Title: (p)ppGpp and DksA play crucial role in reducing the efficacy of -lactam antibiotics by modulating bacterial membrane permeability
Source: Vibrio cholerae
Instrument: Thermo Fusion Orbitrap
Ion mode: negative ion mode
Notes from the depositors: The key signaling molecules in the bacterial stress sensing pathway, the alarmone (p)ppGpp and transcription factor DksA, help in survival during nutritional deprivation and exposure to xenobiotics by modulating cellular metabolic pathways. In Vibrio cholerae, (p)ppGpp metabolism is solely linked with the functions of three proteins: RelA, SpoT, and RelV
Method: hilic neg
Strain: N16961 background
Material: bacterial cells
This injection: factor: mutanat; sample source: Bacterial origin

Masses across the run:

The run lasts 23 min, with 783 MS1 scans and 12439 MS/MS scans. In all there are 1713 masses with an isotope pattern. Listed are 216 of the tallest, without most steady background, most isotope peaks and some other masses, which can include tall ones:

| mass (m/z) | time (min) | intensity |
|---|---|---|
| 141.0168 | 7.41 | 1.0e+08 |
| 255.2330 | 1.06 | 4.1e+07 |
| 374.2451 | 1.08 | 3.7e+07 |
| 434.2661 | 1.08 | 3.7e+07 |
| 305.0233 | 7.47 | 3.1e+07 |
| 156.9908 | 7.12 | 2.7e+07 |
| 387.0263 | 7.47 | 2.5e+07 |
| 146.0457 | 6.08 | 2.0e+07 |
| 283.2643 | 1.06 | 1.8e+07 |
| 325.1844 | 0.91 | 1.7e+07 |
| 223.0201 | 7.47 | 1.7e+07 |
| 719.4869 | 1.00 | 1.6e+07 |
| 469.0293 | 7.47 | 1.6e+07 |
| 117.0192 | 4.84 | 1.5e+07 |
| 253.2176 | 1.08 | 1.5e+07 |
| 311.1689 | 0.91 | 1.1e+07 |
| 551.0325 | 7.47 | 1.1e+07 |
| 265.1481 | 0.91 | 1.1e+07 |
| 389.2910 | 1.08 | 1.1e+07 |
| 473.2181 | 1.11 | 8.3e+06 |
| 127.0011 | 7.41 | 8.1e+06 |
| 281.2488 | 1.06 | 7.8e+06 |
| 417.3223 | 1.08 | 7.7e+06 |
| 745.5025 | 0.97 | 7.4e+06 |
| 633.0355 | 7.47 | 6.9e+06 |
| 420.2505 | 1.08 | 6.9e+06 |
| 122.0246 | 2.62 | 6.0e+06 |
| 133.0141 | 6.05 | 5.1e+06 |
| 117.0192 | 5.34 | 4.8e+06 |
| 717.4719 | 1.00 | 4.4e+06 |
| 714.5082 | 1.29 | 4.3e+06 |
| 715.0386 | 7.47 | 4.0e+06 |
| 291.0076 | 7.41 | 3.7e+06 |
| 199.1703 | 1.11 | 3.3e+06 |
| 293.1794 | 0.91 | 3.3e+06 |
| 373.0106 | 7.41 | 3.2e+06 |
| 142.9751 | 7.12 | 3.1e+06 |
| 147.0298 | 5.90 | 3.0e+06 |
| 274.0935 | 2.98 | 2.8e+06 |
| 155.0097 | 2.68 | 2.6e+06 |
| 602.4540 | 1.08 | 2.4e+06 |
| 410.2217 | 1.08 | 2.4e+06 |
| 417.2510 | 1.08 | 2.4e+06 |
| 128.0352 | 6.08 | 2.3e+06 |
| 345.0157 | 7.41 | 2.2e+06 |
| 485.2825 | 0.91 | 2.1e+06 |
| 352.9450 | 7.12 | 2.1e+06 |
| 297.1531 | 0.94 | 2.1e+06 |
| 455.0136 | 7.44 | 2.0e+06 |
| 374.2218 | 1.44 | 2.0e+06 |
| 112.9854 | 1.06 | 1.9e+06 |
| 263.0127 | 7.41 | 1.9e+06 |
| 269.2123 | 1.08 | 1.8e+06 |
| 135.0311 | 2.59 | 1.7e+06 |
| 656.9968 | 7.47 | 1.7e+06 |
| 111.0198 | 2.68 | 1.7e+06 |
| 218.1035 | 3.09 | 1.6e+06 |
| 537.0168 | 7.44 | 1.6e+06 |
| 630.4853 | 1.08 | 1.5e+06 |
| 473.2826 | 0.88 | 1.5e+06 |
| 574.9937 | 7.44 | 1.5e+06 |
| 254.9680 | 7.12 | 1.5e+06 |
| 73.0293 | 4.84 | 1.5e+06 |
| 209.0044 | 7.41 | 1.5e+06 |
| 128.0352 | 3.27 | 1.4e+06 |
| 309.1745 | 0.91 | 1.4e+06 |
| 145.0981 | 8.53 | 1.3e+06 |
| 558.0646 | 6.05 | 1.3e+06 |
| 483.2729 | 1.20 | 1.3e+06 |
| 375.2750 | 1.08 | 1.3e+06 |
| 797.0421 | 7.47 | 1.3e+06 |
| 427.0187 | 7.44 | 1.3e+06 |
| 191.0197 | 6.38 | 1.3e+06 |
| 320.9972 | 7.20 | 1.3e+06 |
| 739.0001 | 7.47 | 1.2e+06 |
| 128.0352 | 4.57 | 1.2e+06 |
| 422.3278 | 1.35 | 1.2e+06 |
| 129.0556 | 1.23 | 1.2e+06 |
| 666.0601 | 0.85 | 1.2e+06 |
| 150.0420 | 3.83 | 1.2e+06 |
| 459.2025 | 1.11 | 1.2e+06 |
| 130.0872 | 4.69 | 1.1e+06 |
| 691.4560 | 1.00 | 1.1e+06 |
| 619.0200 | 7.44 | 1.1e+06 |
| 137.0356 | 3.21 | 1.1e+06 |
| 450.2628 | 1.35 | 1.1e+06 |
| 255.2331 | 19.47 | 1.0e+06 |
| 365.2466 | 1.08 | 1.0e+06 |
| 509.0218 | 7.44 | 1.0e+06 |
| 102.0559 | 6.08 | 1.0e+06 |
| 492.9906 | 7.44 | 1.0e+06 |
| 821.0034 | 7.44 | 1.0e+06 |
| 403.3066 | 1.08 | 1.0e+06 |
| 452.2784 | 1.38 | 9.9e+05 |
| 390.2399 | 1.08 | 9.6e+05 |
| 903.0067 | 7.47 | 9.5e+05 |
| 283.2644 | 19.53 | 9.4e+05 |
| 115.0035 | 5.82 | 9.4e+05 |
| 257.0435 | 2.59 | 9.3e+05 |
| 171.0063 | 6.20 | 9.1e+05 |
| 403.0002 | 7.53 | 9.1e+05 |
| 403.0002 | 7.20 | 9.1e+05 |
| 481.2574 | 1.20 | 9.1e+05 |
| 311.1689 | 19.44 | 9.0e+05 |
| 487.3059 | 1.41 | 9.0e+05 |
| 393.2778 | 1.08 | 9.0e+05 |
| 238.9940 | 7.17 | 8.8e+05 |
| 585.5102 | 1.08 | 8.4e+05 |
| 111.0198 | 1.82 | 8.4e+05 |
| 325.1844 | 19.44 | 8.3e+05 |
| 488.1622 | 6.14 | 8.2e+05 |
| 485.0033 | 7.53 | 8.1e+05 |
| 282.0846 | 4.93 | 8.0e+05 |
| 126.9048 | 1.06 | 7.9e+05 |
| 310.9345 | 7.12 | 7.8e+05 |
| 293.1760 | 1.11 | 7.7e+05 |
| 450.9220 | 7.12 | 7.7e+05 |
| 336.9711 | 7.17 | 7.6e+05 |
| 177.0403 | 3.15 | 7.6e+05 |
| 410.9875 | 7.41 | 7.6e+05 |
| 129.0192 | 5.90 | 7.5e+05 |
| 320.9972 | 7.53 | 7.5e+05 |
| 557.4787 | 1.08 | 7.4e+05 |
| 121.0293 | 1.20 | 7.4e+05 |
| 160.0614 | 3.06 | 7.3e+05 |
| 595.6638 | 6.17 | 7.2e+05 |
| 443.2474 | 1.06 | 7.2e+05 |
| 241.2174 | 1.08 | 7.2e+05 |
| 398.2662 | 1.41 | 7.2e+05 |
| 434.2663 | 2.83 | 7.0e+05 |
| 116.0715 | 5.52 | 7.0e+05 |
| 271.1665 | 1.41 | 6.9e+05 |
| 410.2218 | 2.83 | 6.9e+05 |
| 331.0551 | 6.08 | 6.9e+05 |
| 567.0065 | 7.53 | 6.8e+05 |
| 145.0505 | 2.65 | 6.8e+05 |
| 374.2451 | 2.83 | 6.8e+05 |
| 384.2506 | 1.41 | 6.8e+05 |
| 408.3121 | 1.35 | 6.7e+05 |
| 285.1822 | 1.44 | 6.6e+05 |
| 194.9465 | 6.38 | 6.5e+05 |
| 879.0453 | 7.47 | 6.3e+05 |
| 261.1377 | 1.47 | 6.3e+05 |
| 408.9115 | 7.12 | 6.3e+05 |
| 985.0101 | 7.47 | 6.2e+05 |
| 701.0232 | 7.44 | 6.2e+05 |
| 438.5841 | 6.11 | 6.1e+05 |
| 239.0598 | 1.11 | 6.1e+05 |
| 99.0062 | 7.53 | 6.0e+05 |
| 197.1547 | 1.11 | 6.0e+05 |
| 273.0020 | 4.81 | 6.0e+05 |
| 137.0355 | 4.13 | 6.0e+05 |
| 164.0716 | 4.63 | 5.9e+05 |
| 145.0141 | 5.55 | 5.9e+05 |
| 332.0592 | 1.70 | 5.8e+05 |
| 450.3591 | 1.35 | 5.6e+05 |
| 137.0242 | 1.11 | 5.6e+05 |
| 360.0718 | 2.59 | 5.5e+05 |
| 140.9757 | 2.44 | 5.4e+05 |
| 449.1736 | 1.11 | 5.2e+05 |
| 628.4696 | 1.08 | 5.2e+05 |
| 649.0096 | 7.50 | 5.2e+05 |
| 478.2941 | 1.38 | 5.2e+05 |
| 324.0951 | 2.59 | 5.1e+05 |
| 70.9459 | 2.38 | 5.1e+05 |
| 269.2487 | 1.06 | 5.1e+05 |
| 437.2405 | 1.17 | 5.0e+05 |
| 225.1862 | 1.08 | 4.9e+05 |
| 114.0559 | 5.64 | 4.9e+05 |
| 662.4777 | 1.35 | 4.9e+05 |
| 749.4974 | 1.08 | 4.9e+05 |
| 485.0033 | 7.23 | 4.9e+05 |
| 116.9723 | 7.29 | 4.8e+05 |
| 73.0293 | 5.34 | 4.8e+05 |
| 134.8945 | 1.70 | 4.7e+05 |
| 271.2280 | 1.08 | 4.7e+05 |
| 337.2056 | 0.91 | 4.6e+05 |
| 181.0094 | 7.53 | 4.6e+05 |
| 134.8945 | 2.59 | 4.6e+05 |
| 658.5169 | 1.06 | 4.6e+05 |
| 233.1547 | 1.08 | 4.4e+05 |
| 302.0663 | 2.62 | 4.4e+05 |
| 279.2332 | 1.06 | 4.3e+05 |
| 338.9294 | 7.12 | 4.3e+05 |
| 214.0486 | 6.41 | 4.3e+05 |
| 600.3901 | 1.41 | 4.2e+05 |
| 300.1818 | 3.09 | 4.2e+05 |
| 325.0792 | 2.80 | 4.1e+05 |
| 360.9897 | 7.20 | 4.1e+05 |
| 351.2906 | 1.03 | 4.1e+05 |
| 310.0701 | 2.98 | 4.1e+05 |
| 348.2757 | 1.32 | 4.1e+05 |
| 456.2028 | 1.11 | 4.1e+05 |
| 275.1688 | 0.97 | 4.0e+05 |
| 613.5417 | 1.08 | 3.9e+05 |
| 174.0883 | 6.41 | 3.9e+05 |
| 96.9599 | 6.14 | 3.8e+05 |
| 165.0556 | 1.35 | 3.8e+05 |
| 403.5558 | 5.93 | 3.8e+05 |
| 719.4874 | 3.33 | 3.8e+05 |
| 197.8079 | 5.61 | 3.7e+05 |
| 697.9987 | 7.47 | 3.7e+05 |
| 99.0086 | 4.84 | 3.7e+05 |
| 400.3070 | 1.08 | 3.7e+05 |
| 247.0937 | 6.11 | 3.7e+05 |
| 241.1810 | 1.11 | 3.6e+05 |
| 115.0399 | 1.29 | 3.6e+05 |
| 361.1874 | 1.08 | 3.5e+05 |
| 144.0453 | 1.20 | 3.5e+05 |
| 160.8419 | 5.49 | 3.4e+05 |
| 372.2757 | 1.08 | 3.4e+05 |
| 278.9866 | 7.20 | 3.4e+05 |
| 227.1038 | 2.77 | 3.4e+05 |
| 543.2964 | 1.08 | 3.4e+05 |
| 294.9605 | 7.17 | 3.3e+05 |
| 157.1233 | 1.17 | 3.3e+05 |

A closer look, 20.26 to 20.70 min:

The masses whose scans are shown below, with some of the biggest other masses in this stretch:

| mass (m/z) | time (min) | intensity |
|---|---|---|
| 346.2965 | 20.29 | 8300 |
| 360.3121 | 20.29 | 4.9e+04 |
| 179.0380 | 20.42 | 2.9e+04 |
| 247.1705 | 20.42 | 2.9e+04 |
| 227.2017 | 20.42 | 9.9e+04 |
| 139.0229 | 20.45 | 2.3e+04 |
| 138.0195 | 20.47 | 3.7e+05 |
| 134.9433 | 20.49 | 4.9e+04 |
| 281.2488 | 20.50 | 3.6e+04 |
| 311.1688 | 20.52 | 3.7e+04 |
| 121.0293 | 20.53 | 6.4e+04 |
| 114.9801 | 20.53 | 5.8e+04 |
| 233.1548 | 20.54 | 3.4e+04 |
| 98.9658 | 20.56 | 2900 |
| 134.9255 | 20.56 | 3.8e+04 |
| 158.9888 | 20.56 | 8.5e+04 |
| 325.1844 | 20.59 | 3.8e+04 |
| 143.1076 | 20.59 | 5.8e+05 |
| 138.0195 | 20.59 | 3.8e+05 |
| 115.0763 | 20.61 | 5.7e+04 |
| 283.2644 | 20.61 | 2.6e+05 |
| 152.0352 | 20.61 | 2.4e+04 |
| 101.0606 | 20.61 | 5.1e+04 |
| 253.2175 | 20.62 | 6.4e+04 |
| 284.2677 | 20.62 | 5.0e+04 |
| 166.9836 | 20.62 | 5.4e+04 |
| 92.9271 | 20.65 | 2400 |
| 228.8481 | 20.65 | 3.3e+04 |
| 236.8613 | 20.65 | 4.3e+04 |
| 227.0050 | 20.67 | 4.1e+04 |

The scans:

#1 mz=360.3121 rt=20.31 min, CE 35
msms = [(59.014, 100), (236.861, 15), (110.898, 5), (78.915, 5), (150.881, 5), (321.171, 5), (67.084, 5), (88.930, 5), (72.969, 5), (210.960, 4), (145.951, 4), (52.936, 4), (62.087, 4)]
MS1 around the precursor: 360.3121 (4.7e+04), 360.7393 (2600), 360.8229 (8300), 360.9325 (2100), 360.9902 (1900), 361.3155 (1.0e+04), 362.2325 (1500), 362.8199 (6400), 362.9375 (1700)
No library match. Ranked ion formulas (unconfirmed): C20H42NO4- 0.43.

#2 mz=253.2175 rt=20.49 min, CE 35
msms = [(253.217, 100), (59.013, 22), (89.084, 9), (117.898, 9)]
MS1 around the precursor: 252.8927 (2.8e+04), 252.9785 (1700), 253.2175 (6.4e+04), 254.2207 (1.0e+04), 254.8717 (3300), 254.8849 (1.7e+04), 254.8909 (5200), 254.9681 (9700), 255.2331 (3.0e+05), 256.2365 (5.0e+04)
Best ion formula, uncertain: C16H29O2-.
Chance of each structure for C16H30O2 [M-H]-:
- 11Z-Tetradecenyl acetate, CCC=CCCCCCCCCCCOC(C)=O: 0.25
- something else: 0.75

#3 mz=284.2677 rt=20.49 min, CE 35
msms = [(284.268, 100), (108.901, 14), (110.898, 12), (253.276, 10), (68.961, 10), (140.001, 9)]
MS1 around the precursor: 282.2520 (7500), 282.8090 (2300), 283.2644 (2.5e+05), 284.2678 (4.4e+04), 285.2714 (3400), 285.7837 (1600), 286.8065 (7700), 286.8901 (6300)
Best ion formula, uncertain: C18H35O2-. What was isolated is the M+1 isotope of that ion.

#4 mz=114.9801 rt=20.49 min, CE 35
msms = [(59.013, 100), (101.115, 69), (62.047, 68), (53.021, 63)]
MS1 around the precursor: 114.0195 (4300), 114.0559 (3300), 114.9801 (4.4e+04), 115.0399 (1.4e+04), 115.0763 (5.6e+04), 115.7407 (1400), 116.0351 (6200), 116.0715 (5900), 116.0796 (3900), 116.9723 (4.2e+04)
Best ion formula, uncertain: CH4ClO4-. Another ion of the same compound would help confirm this. Some main peaks are unassigned, so the spectrum may be mixed. The spectrum may be mixed.

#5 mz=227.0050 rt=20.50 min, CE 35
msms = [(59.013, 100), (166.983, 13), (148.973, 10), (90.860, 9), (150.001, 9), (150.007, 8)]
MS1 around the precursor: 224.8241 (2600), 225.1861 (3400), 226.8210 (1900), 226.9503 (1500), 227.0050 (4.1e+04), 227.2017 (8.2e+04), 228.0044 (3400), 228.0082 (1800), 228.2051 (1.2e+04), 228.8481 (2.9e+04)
Best ion formula, uncertain: C6H11O5S2-. This scan alone may not settle the call. The spectrum may be mixed.

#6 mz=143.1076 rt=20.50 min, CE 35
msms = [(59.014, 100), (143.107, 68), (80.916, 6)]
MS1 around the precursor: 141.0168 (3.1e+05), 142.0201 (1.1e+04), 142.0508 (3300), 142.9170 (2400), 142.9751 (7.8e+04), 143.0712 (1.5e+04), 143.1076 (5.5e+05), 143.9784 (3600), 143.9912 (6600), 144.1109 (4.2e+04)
Likely formula C8H16O2 ([M-H]-, ion C8H15O2-).
Chance of each structure for C8H16O2 [M-H]-:
- Hexyl acetate, CCCCCCOC(C)=O: 0.25
- something else: 0.75

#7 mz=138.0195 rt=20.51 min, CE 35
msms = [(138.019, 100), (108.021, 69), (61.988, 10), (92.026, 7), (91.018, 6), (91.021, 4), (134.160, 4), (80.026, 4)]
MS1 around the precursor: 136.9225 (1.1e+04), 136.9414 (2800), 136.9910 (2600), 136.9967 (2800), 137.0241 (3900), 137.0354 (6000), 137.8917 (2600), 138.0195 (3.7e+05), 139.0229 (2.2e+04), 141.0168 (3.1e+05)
Composition C6H4NO3-; not identified further.

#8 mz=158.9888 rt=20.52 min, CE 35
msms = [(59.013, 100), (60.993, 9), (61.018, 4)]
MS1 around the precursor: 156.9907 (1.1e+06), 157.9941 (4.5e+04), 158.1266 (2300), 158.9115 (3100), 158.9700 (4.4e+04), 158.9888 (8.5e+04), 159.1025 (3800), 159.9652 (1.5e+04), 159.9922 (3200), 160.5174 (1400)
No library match. Ranked ion formulas (unconfirmed): C3H8ClO3S- 0.09.

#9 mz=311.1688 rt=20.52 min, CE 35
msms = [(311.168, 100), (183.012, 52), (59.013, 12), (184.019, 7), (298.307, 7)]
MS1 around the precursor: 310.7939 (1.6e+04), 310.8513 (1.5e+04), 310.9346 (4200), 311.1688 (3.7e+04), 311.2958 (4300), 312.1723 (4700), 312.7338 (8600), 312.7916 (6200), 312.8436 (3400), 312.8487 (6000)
Likely formula C17H28O3S ([M-H]-, ion C17H27O3S-). Likely class: Benzene and substituted derivatives. This scan alone may not settle the call. The spectrum may be mixed.
Chance of each structure for C17H28O3S [M-H]-:
- 4-undecan-3-ylbenzenesulfonic acid, CCCCCCCCC(CC)c1ccc(S(=O)(=O)O)cc1: 0.12
- 4-undecan-6-ylbenzenesulfonic acid, CCCCCC(CCCCC)c1ccc(S(=O)(=O)O)cc1: 0.10
- C11-LAS, CCCCCCC(CCCC)c1ccc(S(=O)(=O)O)cc1: 0.06
- 4-undecan-2-ylbenzenesulfonic acid, CCCCCCCCCC(C)c1ccc(S(=O)(=O)O)cc1: 0.06
- something else: 0.66

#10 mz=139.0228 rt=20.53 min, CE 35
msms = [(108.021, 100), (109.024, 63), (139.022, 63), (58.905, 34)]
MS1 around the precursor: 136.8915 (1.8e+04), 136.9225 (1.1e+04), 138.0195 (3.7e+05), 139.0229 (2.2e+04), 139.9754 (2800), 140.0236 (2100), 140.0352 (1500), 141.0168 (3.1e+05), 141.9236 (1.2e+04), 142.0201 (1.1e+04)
Composition C6H4NO3-; not identified further. What was isolated is the M+1 isotope of that ion.

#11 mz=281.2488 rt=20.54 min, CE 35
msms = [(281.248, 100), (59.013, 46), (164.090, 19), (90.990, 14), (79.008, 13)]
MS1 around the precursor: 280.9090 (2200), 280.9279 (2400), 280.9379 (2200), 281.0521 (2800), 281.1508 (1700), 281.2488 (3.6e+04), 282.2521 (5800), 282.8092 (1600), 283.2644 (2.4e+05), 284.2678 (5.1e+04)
Best ion formula, uncertain: C18H33O2-.

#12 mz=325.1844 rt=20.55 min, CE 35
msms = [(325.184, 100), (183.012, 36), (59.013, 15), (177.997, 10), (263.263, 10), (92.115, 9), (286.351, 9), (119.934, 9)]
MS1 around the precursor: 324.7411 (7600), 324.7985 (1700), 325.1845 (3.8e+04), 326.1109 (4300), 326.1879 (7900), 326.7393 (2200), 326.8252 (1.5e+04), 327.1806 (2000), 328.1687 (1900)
Likely formula C18H30O3S ([M-H]-, ion C18H29O3S-). This scan alone may not settle the call.
Chance of each structure for C18H30O3S [M-H]-:
- 4-dodecan-3-ylbenzenesulfonic acid, CCCCCCCCCC(CC)c1ccc(S(=O)(=O)O)cc1: 0.15
- 4-dodecan-2-ylbenzenesulfonic acid, CCCCCCCCCCC(C)c1ccc(S(=O)(=O)O)cc1: 0.10
- Dodecylbenzenesulfonic acid, CCCCCCCCCCCCc1ccc(S(=O)(=O)O)cc1: 0.10
- 4-dodecan-4-ylbenzenesulfonic acid, CCCCCCCCC(CCC)c1ccc(S(=O)(=O)O)cc1: 0.03
- 4-dodecan-5-ylbenzenesulfonic acid, CCCCCCCC(CCCC)c1ccc(S(=O)(=O)O)cc1: 0.03
- something else: 0.59

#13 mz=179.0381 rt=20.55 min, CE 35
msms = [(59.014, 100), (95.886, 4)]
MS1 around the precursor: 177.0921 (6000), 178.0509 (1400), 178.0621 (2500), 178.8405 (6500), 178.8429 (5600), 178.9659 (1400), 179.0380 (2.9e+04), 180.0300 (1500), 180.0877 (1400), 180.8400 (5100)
Likely formula C6H12O4S ([M-H]-, ion C6H11O4S-). This scan alone may not settle the call.

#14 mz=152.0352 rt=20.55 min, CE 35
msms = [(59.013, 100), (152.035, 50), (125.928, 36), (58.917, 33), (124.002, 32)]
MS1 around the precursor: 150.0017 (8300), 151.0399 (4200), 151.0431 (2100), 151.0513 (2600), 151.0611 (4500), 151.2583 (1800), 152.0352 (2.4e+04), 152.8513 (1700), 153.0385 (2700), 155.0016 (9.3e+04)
Best ion formula, uncertain: C7H6NO3-.

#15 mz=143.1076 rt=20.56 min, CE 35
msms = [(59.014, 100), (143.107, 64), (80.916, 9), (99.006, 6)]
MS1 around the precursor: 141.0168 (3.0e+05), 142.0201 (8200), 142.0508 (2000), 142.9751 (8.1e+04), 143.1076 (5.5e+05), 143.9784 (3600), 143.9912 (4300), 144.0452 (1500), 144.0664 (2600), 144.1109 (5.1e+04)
Likely formula C8H16O2 ([M-H]-, ion C8H15O2-).
Chance of each structure for C8H16O2 [M-H]-:
- octanoate, CCCCCCCC(=O)O: 0.33
- Hexyl acetate, CCCCCCOC(C)=O: 0.04
- something else: 0.63

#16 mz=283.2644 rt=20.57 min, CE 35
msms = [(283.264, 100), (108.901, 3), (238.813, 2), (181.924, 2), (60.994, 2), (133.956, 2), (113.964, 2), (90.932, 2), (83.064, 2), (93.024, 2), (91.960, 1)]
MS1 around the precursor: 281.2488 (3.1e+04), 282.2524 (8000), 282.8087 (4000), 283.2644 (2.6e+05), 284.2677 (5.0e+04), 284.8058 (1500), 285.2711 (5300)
Best ion formula, uncertain: C18H35O2-.

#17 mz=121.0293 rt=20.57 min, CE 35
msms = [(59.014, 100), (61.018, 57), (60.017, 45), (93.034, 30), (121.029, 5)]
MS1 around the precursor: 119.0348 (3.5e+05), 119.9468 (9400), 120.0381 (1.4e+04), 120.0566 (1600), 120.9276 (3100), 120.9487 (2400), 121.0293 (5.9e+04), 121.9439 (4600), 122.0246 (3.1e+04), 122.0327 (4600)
Likely formula C7H6O2 ([M-H]-, ion C7H5O2-).

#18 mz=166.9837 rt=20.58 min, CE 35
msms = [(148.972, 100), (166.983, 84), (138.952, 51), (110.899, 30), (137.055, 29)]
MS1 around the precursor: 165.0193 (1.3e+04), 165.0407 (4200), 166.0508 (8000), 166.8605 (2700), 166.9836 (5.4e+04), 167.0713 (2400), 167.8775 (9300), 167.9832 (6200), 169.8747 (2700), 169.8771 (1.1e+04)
Likely inorganic or metal-containing ion.

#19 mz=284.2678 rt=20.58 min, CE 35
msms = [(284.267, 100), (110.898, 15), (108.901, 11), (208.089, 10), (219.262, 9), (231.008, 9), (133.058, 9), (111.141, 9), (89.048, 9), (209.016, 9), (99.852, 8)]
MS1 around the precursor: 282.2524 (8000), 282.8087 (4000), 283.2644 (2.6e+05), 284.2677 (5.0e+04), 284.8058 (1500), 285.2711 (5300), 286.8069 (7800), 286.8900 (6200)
Best ion formula, uncertain: C18H35O2-. What was isolated is the M+1 isotope of that ion.

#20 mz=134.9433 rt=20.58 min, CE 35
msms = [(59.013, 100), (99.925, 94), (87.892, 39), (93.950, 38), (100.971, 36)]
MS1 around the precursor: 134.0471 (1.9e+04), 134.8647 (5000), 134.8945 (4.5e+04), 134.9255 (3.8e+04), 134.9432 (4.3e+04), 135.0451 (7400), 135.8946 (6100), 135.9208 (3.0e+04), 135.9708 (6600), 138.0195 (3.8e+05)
Likely inorganic or metal-containing ion. The spectrum may be mixed.

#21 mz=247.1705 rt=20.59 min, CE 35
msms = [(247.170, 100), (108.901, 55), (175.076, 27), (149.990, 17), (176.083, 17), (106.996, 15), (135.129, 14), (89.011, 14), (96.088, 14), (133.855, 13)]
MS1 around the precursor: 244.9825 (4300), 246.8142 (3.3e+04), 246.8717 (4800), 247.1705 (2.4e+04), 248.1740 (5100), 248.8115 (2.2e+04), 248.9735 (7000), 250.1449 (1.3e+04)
Best ion formula, uncertain: C16H23O2-. This scan alone may not settle the call. The spectrum may be mixed.

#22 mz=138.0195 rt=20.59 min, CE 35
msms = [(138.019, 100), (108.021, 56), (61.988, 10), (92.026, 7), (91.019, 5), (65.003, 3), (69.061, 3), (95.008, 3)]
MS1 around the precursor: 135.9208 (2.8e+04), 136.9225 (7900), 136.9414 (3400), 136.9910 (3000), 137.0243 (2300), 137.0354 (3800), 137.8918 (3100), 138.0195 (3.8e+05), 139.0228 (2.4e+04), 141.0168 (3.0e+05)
Composition C6H4NO3-; not identified further.

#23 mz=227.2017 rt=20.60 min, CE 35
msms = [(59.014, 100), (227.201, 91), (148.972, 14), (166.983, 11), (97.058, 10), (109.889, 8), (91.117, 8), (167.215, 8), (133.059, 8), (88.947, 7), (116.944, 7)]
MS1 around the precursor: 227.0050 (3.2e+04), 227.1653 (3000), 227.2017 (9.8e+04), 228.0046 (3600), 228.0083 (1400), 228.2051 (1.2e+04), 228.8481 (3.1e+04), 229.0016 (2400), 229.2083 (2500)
Composition C14H27O2-; not identified further. This scan alone may not settle the call.
Chance of each structure for C14H28O2 [M-H]-:
- Dodecyl acetate, CCCCCCCCCCCCOC(C)=O: 0.22
- something else: 0.78

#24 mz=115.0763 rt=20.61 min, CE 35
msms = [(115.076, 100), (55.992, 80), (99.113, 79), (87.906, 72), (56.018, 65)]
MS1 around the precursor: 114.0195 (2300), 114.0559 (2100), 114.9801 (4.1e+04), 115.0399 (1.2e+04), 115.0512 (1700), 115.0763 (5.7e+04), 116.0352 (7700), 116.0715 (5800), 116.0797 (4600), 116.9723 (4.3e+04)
Best ion formula, uncertain: C6H11O2-. This scan alone may not settle the call. Some main peaks are unassigned, so the spectrum may be mixed.

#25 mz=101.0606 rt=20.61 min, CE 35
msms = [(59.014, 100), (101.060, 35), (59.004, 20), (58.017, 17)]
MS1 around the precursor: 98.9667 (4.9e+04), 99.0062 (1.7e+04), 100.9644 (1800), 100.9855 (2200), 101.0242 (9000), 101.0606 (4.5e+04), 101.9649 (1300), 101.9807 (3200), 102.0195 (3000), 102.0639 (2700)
Likely formula C5H10O2 ([M-H]-, ion C5H9O2-). This scan alone may not settle the call.
Chance of each structure for C5H10O2 [M-H]-:
- Propyl acetate, CCCOC(C)=O: 0.14
- Isopropyl acetate, CC(=O)OC(C)C: 0.07
- Methyl butyrate, CCCC(=O)OC: 0.04
- Tetrahydrofurfuryl alcohol, OCC1CCCO1: 0.04
- something else: 0.71

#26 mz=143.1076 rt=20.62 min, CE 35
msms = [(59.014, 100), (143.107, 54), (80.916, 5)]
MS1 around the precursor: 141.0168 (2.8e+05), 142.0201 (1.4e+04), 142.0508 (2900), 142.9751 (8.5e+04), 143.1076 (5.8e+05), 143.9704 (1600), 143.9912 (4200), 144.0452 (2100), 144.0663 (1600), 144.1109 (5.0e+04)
Likely formula C8H16O2 ([M-H]-, ion C8H15O2-).
Chance of each structure for C8H16O2 [M-H]-:
- Hexyl acetate, CCCCCCOC(C)=O: 0.25
- something else: 0.75

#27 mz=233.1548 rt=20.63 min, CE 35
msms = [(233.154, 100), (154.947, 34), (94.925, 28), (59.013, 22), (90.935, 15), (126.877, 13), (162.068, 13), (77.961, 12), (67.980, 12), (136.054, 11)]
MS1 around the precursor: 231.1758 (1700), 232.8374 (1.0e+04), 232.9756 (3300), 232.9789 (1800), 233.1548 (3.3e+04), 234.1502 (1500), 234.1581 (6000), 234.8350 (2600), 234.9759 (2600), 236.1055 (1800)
Best ion formula, uncertain: C15H21O2-.

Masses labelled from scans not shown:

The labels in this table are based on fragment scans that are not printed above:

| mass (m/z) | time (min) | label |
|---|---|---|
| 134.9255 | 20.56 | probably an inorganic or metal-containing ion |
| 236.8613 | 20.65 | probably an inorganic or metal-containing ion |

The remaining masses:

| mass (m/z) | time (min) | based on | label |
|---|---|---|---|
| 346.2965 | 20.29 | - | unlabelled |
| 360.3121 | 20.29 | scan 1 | unlabelled |
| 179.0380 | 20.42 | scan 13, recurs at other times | probably C6H12O4S [M-H]- (perhaps background, or a peak's tail) |
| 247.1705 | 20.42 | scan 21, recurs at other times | tentatively C16H23O2- (the spectrum may be mixed) (perhaps background, or a peak's tail) |
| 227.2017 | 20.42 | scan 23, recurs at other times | probably C14H27O2- (perhaps background, or a peak's tail) |
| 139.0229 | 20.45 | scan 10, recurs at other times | perhaps an isotope peak of C6H4NO3- (perhaps background, or a peak's tail) |
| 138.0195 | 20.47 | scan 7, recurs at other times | probably C6H4NO3- (perhaps background, or a peak's tail) |
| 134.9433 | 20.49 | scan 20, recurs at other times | probably an inorganic or metal-containing ion (perhaps background, or a peak's tail) |
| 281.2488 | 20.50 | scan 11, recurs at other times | tentatively C18H33O2- (perhaps background, or a peak's tail) |
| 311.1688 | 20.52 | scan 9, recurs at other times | probably C17H28O3S [M-H]- (the spectrum may be mixed) (perhaps background, or a peak's tail) |
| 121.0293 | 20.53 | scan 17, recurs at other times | probably C7H6O2 [M-H]- (perhaps background, or a peak's tail) |
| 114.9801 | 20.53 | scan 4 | tentatively CH4ClO4- (the spectrum may be mixed) |
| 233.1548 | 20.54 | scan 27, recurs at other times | tentatively C15H21O2- (perhaps background, or a peak's tail) |
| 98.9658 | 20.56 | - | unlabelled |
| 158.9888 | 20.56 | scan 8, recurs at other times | unlabelled (perhaps background, or a peak's tail) |
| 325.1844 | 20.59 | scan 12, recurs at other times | probably C18H30O3S [M-H]- (perhaps background, or a peak's tail) |
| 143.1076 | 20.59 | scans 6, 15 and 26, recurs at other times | probably C8H16O2 [M-H]- (perhaps background, or a peak's tail) |
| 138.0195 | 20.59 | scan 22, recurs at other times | probably C6H4NO3- (perhaps background, or a peak's tail) |
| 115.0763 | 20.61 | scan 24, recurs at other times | tentatively C6H11O2- (the spectrum may be mixed) (perhaps background, or a peak's tail) |
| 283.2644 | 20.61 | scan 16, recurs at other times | tentatively C18H35O2- (perhaps background, or a peak's tail) |
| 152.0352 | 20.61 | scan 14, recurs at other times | tentatively C7H6NO3- (perhaps background, or a peak's tail) |
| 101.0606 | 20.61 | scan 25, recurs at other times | probably C5H10O2 [M-H]- (perhaps background, or a peak's tail) |
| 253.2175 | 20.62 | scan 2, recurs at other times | tentatively C16H29O2- (perhaps background, or a peak's tail) |
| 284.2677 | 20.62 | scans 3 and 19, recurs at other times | perhaps an isotope peak of C18H35O2- (perhaps background, or a peak's tail) |
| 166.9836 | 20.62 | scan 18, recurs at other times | probably an inorganic or metal-containing ion (perhaps background, or a peak's tail) |
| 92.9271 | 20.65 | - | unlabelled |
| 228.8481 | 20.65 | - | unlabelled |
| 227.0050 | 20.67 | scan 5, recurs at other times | tentatively C6H11O5S2- (the spectrum may be mixed) (perhaps background, or a peak's tail) |